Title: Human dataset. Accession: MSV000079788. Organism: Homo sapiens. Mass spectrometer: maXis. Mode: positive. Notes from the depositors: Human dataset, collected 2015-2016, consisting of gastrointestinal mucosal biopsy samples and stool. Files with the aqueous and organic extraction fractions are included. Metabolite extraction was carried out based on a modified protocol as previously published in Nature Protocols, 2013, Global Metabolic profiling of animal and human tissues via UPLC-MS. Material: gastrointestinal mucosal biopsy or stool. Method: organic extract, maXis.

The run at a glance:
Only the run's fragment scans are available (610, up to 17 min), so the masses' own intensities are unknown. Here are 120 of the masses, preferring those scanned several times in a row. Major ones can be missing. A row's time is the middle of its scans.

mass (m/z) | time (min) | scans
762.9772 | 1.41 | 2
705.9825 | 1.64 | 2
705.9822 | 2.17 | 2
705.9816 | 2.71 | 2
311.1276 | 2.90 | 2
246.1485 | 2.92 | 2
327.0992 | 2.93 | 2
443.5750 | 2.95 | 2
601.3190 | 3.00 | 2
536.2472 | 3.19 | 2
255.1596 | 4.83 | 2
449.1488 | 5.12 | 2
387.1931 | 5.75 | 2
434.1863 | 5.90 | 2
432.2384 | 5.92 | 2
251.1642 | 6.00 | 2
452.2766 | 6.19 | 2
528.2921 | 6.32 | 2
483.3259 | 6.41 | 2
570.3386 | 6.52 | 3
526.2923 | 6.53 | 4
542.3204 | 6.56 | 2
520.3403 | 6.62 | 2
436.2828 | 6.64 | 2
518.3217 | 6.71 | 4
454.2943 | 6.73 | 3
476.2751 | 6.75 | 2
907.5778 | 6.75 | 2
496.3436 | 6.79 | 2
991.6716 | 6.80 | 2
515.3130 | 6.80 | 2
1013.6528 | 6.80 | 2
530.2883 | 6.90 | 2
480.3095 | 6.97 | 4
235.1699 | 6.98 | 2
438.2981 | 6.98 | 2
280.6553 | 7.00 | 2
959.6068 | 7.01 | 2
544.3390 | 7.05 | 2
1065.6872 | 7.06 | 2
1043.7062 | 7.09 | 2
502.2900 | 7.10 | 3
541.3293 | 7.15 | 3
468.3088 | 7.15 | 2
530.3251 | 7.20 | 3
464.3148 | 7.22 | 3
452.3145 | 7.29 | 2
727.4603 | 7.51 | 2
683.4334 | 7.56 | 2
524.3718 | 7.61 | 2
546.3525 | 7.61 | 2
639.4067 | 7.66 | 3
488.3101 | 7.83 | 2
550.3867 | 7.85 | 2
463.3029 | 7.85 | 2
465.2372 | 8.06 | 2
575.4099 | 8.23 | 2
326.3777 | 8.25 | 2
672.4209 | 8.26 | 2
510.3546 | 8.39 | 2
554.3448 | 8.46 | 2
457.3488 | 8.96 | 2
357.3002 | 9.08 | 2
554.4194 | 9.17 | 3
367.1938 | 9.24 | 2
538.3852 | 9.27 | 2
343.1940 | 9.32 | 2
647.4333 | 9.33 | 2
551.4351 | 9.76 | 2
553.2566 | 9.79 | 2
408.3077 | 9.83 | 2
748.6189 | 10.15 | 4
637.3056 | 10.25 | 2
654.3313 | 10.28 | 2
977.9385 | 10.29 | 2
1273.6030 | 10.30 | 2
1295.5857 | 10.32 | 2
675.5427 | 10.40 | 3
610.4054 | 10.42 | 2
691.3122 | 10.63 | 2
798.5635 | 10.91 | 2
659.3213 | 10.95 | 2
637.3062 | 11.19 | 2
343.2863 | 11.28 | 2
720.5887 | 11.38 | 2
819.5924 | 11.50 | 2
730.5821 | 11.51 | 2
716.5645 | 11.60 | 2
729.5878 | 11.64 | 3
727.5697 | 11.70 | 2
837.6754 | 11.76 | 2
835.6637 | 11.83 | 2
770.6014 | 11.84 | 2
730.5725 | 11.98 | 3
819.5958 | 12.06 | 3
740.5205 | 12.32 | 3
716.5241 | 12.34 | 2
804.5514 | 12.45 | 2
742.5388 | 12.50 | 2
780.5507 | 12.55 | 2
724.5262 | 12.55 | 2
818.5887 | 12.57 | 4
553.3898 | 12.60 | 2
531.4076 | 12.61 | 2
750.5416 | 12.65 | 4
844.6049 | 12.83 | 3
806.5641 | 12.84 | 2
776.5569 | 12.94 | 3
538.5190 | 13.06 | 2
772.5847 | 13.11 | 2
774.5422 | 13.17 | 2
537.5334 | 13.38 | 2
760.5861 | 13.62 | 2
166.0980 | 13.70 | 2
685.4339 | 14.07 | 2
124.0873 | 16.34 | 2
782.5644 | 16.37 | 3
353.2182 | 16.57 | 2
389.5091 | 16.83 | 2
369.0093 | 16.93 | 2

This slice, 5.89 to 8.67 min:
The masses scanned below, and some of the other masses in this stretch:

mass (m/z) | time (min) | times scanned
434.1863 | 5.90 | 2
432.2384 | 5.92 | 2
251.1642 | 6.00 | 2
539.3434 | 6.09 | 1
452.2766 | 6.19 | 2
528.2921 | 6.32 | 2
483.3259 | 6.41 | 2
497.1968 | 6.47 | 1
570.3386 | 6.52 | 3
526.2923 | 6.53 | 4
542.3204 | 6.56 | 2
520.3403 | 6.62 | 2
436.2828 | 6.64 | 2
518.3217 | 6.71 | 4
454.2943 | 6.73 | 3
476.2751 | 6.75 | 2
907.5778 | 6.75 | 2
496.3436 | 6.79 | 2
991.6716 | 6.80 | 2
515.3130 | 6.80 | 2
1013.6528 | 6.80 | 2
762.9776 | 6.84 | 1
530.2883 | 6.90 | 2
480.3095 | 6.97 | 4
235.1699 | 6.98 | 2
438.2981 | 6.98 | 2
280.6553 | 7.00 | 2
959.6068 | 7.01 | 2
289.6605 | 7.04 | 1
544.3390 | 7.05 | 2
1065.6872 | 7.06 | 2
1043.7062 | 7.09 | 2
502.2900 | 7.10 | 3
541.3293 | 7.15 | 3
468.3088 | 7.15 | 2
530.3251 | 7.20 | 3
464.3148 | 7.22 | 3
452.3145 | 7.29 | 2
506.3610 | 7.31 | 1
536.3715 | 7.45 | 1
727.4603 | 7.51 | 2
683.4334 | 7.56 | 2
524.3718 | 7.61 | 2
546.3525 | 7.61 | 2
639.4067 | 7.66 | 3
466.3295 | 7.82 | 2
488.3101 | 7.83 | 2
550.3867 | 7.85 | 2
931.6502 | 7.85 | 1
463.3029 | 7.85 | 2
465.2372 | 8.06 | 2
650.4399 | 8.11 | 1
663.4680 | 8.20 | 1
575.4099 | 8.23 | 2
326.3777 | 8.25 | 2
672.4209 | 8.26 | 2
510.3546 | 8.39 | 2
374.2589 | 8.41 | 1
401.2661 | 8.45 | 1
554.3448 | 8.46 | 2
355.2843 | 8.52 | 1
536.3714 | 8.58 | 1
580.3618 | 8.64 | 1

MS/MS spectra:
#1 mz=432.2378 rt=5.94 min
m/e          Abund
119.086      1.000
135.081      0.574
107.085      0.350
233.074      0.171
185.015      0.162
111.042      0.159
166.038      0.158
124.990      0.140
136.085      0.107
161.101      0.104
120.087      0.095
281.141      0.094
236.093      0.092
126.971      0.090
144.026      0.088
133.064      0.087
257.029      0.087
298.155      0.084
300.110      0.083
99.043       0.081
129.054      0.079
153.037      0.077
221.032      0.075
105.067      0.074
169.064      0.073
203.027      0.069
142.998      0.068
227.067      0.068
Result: Ion formula C24H34NO6+; adduct and structure open. Estimated probability 0.96.
Annotated peaks:
- 99.043 C5H7O2+
- 107.085 C8H11+
- 119.086 C9H11+
- 129.054 C6H9O3+
- 133.064 C9H9O+
- 135.081 C9H11O+
- 169.064 C12H9O+

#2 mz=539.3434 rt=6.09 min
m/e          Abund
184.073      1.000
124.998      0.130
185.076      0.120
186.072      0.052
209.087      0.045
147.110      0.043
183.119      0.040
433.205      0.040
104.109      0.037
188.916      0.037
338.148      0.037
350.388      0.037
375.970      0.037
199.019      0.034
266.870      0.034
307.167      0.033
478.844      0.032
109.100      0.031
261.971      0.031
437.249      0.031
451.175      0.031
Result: Tentative composition C25H52N2O8P+. Estimated probability 0.59.

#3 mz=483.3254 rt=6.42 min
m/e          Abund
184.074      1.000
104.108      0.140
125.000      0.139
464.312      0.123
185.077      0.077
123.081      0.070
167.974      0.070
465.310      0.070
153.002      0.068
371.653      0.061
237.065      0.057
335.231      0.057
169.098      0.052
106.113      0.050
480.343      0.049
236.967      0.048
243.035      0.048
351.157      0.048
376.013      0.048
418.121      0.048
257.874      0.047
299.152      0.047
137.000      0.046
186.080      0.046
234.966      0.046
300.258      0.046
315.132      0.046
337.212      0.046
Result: By mass alone: 123.081 C8H11O+, 104.108 C5H14NO+.

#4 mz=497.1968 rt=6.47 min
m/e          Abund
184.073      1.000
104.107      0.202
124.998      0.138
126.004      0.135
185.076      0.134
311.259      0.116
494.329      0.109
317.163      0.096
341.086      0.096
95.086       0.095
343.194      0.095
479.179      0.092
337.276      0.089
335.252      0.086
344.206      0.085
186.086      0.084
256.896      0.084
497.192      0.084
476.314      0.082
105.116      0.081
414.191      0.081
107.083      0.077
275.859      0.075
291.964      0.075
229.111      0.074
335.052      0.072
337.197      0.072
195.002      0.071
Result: By mass alone: 104.107 C5H14NO+, 95.086 C7H11+. Possible markers: 104.107 (choline).

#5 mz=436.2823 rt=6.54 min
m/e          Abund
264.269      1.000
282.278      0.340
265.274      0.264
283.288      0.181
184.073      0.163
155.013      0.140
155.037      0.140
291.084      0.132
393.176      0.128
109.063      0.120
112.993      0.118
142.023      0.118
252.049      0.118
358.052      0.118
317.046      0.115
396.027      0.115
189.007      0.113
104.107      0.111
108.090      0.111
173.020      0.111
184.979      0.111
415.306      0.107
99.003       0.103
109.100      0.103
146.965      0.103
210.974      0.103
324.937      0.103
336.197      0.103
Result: Ion formula C21H43NO6P+; adduct and structure open. This ion alone may not settle the call.

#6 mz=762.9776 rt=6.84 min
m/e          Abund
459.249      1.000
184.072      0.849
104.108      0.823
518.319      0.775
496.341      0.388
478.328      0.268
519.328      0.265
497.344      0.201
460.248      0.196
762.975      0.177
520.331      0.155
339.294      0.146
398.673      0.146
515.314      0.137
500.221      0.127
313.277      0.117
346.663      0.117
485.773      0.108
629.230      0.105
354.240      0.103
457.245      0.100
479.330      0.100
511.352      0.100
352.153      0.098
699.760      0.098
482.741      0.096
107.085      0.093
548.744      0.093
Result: By mass alone: 107.085 C8H11+, 104.108 C5H14NO+. Possible markers: 104.108 (choline).

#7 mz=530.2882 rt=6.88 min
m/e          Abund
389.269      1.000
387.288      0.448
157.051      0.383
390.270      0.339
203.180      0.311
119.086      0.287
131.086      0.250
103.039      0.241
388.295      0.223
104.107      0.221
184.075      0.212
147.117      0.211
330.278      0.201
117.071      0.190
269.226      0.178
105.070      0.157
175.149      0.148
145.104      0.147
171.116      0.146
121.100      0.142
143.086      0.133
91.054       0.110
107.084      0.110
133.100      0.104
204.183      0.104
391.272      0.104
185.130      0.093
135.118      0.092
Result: Tentative composition C26H45NO8P+. Estimated probability 0.77.
Annotated peaks:
- 91.054 C7H7+
- 103.039 C4H7O3+
- 104.107 C5H14NO+
- 105.070 C8H9+
- 107.084 C8H11+
- 119.086 C9H11+
- 121.100 C9H13+
- 131.086 C10H11+
- 133.100 C10H13+
- 143.086 C11H11+
- 147.117 C11H15+
- 171.116 C13H15+
- 203.180 C15H23+
- 269.226 C20H29+
- 330.278 C22H36NO+
- 387.288 C25H39O3+ loss of CH6NO5P
- 389.269 C24H37O4+ loss of C2H8NO4P

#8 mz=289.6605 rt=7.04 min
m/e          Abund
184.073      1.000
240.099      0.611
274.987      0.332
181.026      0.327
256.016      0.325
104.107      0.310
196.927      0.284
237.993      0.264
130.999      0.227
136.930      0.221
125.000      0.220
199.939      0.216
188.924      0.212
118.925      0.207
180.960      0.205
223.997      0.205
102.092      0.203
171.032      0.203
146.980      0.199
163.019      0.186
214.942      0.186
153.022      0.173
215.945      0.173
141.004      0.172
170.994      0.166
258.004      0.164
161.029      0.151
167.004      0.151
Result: Not annotated.

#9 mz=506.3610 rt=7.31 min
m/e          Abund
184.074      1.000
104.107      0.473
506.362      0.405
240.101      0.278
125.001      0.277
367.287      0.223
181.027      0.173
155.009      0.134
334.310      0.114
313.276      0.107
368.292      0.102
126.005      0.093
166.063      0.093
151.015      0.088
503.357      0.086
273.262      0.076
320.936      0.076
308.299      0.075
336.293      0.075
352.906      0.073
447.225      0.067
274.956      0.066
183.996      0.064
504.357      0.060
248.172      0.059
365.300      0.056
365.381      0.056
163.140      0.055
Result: A weak lead: LPC O-18:2, C26H52NO6P, [M+H]+. Estimated probability 0.69.
Annotated peaks:
- 104.107 C5H14NO+
- 125.001 C2H6O4P+
- 151.015 C4H8O4P+
- 155.009 C3H8O5P+
- 334.310 C22H40NO+

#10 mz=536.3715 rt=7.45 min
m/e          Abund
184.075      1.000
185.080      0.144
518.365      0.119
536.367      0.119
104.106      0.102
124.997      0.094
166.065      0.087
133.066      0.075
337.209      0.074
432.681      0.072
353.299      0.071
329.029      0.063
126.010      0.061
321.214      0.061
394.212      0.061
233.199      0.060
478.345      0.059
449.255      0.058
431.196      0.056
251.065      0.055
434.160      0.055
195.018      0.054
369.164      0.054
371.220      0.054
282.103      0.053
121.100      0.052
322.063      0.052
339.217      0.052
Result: C27H55NO7P+; most likely C27H54NO7P as [M+H]+. No structure assigned. Estimated probability 0.95. Likely class: Glycerophospholipids.
Annotated peaks:
- 104.106 C5H14NO+
- 121.100 C9H13+
- 166.065 C12H8N+
- 371.220 C16H36O7P+ loss of C11H19N
- 536.367 C27H55NO7P+ precursor

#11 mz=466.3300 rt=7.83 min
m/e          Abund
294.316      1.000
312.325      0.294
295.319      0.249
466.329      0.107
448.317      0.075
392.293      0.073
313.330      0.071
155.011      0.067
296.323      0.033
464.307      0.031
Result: Ion formula C23H49NO6P+; adduct and structure open. Estimated probability 1.00. Likely class: Glycerophospholipids.
Annotated peaks:
- 155.011 C3H8O5P+
- 294.316 C20H40N+ loss of C3H9O6P
- 312.325 C20H42NO+ loss of C3H7O5P
- 392.293 C20H43NO4P+ loss of C3H6O2
- 448.317 C23H47NO5P+ loss of H2O
- 466.329 C23H49NO6P+ precursor

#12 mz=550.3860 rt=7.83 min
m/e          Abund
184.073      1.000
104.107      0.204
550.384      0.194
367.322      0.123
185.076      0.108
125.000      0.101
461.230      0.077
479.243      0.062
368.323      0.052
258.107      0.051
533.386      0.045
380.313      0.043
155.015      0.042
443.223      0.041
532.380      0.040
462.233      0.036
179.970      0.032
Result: Level 3: LPC 20:1 | C28H56NO7P | [M+H]+.
Annotated peaks:
- 104.107 C5H14NO+
- 125.000 C2H6O4P+
- 258.107 C8H21NO6P+
- 367.322 C23H43O3+ loss of C5H14NO4P
- 380.313 C23H42NO3+
- 550.384 C28H57NO7P+ precursor

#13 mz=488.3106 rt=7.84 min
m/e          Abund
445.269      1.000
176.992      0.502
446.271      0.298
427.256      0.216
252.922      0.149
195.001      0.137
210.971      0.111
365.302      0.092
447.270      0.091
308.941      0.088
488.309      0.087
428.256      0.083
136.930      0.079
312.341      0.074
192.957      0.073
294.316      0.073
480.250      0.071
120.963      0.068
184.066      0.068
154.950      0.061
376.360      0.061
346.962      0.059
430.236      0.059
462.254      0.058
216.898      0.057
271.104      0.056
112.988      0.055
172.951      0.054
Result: A weak lead: LPE O-18:1, C23H48NO6P, [M+Na]+. Estimated probability 0.63.
Annotated peaks:
- 176.992 C3H7NaO5P+
- 195.001 C3H9NaO6P+
- 271.104 C11H21NaO4P+
- 294.316 C20H40N+ loss of C3H8NaO6P
- 365.302 C21H42NaO3+ loss of C2H6NO3P
- 427.256 C21H41NaO5P+ loss of C2H7NO
- 428.256 C20H40NNaO5P+ loss of C3H8O
- 445.269 C21H43NaO6P+ loss of C2H5N
- 488.309 C23H48NNaO6P+ precursor

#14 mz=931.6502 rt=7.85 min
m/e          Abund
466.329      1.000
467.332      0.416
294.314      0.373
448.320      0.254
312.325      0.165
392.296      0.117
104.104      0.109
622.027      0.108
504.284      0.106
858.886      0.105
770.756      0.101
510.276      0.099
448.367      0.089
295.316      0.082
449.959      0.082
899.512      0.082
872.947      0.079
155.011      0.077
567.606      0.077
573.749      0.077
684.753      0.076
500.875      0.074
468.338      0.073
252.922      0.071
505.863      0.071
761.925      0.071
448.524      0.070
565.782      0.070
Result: Appears at about the same time as scan 13, and the two masses fit one molecule, C23H48NO6P, as [M+Na]+ there and [2M+H]+ here. Without that clue: Tentative composition C53H92N2O9P+. Estimated probability 0.61.
Annotated peaks:
- 294.314 C20H40N+
- 312.325 C20H42NO+
- 392.296 C27H38NO+
- 567.606 C38H79O2+

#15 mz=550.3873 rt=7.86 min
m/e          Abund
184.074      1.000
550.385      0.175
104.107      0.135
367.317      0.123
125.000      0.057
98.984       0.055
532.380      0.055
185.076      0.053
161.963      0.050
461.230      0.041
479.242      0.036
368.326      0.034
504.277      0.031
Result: [M+H]+ of LPC 20:1, C28H56NO7P (rule-based lipid annotation).
Annotated peaks:
- 98.984 H4O4P+
- 104.107 C5H14NO+
- 125.000 C2H6O4P+
- 367.317 C23H43O3+ loss of C5H14NO4P
- 550.385 C28H57NO7P+ precursor

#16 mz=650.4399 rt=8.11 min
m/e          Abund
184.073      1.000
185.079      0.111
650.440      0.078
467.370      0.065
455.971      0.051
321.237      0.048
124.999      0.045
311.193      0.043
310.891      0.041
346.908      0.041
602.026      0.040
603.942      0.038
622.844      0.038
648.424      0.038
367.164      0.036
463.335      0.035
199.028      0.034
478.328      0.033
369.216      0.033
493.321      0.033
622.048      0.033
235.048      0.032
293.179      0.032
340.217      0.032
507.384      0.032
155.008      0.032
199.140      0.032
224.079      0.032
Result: Likely the lipid PC 25:1;O (C33H64NO9P, [M+H]+). Estimated probability 0.72.
Annotated peaks:
- 124.999 C2H6O4P+
- 467.370 C28H51O5+ loss of C5H14NO4P
- 650.440 C33H65NO9P+ precursor

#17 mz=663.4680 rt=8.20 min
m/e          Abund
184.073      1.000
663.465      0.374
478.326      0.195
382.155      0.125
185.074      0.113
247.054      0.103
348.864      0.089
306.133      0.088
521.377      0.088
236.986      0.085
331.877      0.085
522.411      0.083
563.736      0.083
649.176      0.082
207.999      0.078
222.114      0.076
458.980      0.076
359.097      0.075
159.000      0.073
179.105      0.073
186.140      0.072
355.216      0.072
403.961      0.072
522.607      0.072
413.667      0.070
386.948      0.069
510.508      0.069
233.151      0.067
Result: A weak lead: PC 26:2, C34H64NO8P, [M+NH4]+. Estimated probability 0.56.
Annotated peaks:
- 179.105 C11H15O2+
- 207.999 C5H7NO6P+
- 233.151 C10H21N2O4+
- 478.326 C24H49NO6P+ loss of C10H19NO2
- 522.411 C31H56NO5+
- 663.465 C34H68N2O8P+ precursor

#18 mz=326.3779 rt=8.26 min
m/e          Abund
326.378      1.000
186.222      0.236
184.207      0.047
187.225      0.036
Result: [M]+ of C22H48N: Didecyl-dimethylammonium, CCCCCCCCCC[N+](C)(C)CCCCCCCCCC, or an isomer much like it. Estimated probability 0.95.
Annotated peaks:
- 184.207 C12H26N+ loss of C10H22
- 186.222 C12H28N+ loss of C10H20
- 326.378 C22H48N+ precursor
Chance of each structure for C22H48N [M]+:
- Didecyl-dimethylammonium, CCCCCCCCCC[N+](C)(C)CCCCCCCCCC (48%)
- none of these (52%)

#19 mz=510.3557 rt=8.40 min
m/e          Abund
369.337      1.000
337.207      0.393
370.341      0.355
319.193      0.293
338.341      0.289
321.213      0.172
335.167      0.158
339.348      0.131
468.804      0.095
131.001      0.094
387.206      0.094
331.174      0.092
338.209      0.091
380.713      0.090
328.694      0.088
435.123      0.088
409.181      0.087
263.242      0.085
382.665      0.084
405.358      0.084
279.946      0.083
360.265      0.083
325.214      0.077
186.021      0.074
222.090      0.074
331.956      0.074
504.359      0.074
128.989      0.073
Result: Level 3: LPE 20:0 | C25H52NO7P | [M+H]+.
Annotated peaks:
- 325.214 C15H34O5P+ loss of C10H19NO2
- 338.341 C22H44NO+ loss of C3H9O6P
- 360.265 C19H39NO3P+ loss of C6H14O4
- 369.337 C23H45O3+ loss of C2H8NO4P

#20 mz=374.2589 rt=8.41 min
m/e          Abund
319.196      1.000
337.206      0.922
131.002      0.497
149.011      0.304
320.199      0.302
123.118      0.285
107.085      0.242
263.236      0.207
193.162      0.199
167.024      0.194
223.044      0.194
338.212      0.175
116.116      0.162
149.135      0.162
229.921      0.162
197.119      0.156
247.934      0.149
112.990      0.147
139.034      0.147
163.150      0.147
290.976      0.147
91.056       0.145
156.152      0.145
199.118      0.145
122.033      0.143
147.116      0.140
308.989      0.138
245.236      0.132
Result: By mass alone: 147.116 C11H15+, 123.118 C9H15+, 107.085 C8H11+.

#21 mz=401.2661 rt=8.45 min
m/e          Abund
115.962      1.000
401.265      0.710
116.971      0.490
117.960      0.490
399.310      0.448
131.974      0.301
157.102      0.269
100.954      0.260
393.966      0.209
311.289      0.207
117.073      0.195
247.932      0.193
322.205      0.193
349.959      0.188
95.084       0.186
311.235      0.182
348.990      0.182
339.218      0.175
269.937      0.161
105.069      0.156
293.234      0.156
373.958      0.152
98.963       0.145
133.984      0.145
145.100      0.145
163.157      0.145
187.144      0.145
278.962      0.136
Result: By mass alone: 157.102 C12H13+.

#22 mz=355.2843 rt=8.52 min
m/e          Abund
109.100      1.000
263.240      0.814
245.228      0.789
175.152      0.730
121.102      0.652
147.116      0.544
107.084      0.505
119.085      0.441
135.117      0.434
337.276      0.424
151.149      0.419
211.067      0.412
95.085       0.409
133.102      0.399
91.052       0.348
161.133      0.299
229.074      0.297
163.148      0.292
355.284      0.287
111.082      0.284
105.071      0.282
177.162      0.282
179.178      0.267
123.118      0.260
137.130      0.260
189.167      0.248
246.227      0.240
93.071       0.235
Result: C21H39O4+; most likely C21H38O4 as [M+H]+. No structure assigned.

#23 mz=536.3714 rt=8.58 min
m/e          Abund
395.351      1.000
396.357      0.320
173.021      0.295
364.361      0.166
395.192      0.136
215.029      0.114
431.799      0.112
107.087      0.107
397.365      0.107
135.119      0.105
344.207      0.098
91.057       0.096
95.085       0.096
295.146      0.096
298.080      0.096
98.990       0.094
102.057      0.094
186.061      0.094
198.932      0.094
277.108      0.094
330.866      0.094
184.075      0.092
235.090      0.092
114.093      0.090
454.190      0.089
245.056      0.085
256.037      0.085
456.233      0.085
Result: Tentative composition C27H55NO7P+. Estimated probability 0.80. Likely class: Glycerophospholipids.
Annotated peaks:
- 95.085 C7H11+
- 173.021 C3H10O6P+
- 245.056 C10H14O5P+
- 395.351 C25H47O3+ loss of C2H8NO4P
- 397.365 C25H49O3+ loss of C2H6NO4P

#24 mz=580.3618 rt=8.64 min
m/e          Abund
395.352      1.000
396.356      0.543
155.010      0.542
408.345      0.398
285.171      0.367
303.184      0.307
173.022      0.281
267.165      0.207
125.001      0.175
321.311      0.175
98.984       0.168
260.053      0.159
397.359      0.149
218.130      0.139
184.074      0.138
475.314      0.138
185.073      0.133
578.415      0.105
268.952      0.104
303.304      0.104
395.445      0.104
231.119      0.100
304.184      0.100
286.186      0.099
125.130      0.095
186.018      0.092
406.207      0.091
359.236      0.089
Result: Likely the lipid LPS 22:1 (C28H54NO9P, [M+H]+). Estimated probability 0.76.
Annotated peaks:
- 98.984 H4O4P+
- 155.010 C3H8O5P+
- 303.304 C22H39+
- 359.236 C19H36O4P+
- 395.352 C25H47O3+ loss of C3H8NO6P
- 408.345 C25H46NO3+ loss of C3H9O6P
- 475.314 C25H48O6P+ loss of C3H7NO3

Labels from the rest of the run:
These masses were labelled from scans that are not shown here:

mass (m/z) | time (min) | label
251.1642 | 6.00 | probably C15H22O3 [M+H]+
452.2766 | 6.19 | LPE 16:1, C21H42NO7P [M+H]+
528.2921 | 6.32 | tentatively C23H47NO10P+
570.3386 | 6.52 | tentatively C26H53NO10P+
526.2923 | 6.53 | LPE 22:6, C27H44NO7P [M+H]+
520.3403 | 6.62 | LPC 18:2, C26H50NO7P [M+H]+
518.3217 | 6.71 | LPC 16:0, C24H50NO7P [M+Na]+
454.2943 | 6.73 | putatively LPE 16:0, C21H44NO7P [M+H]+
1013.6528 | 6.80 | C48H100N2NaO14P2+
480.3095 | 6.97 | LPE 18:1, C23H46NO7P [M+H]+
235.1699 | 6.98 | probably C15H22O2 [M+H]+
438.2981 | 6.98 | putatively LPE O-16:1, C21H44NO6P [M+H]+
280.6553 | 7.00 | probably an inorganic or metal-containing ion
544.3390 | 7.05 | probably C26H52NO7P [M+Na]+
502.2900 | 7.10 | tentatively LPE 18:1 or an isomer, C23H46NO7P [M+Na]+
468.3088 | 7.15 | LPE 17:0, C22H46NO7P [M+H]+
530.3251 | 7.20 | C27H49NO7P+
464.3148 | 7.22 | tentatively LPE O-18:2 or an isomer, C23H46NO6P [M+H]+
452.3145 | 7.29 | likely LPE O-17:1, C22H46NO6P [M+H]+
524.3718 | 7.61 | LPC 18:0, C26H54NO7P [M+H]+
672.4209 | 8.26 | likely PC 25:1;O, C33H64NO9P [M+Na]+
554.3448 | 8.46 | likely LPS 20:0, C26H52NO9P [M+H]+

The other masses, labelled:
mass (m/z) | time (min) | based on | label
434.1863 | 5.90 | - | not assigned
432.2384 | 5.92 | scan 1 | C24H34NO6+
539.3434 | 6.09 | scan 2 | tentatively C25H52N2O8P+
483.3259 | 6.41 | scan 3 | not assigned
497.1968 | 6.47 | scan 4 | not assigned
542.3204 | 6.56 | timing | probably [M+Na]+ of the molecule that gives 520.3403 (LPC 18:2)
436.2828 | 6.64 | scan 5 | probably C21H43NO6P+
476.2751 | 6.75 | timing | probably [M+Na]+ of the molecule that gives 454.2943 (putatively LPE 16:0)
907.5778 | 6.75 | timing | probably [2M+H]+ of the molecule that gives 454.2943 (putatively LPE 16:0)
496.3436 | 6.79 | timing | probably [M+H]+ of the molecule that gives 518.3217 (LPC 16:0)
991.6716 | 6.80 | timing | probably [2M+H]+ of the molecule that gives 518.3217 (LPC 16:0)
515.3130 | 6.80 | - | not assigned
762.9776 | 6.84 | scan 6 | not assigned
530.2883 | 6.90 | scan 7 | tentatively C26H45NO8P+
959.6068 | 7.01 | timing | probably [2M+H]+ of the molecule that gives 480.3095 (LPE 18:1)
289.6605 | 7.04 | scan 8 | not assigned
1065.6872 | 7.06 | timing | probably [2M+Na]+ of the molecule that gives 544.3390 (C26H52NO7P)
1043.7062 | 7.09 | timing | probably [2M+H]+ of the molecule that gives 544.3390 (C26H52NO7P)
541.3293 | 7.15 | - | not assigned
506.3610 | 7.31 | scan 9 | tentatively LPC O-18:2, C26H52NO6P [M+H]+
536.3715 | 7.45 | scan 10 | probably C27H54NO7P [M+H]+
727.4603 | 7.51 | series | probably an ethoxylated polymer, one of a series with steps of C2H4O
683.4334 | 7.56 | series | probably an ethoxylated polymer, one of a series with steps of C2H4O
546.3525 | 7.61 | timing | probably [M+Na]+ of the molecule that gives 524.3718 (LPC 18:0)
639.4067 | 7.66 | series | probably an ethoxylated polymer, one of a series with steps of C2H4O
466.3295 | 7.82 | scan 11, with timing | probably [M+H]+ of the molecule that gives 488.3101 (tentatively LPE O-18:1)
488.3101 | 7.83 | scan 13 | tentatively LPE O-18:1, C23H48NO6P [M+Na]+
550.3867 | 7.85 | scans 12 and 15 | LPC 20:1, C28H56NO7P [M+H]+
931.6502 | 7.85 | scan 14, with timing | tentatively C53H92N2O9P+, though it may just be [2M+H]+ of the molecule that gives 488.3101 (tentatively LPE O-18:1)
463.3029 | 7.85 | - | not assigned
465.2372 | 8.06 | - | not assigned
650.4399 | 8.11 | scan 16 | likely PC 25:1;O, C33H64NO9P [M+H]+
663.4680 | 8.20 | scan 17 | tentatively PC 26:2, C34H64NO8P [M+NH4]+
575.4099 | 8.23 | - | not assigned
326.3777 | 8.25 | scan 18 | Didecyl-dimethylammonium or an isomer, C22H48N [M]+, usually a lab contaminant
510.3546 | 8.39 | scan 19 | LPE 20:0, C25H52NO7P [M+H]+
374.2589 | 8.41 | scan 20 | not assigned
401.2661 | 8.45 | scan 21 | not assigned
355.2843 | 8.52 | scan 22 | probably C21H38O4 [M+H]+
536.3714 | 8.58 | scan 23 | tentatively C27H55NO7P+
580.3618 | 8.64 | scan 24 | likely LPS 22:1, C28H54NO9P [M+H]+

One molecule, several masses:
- At 6.62 min, 2 masses probably come from one molecule, LPC 18:2 (C26H50NO7P): 520.3403 [M+H]+ and 542.3204 [M+Na]+.
- At 6.71 min, 3 masses probably come from one molecule, LPC 16:0 (C24H50NO7P): 518.3217 [M+Na]+, 496.3436 [M+H]+ and 991.6716 [2M+H]+.
- At 6.73 min, 3 masses probably come from one molecule, putatively LPE 16:0 (C21H44NO7P): 454.2943 [M+H]+, 476.2751 [M+Na]+ and 907.5778 [2M+H]+.
- At 6.97 min, 2 masses probably come from one molecule, LPE 18:1 (C23H46NO7P): 480.3095 [M+H]+ and 959.6068 [2M+H]+.
- At 7.05 min, 3 masses probably come from one molecule, C26H52NO7P: 544.3390 [M+Na]+, 1043.7062 [2M+H]+ and 1065.6872 [2M+Na]+.
- At 7.61 min, 2 masses probably come from one molecule, LPC 18:0 (C26H54NO7P): 524.3718 [M+H]+ and 546.3525 [M+Na]+.
- At 7.83 min, 2 masses probably come from one molecule, tentatively LPE O-18:1 (C23H48NO6P): 488.3101 [M+Na]+ and 466.3295 [M+H]+.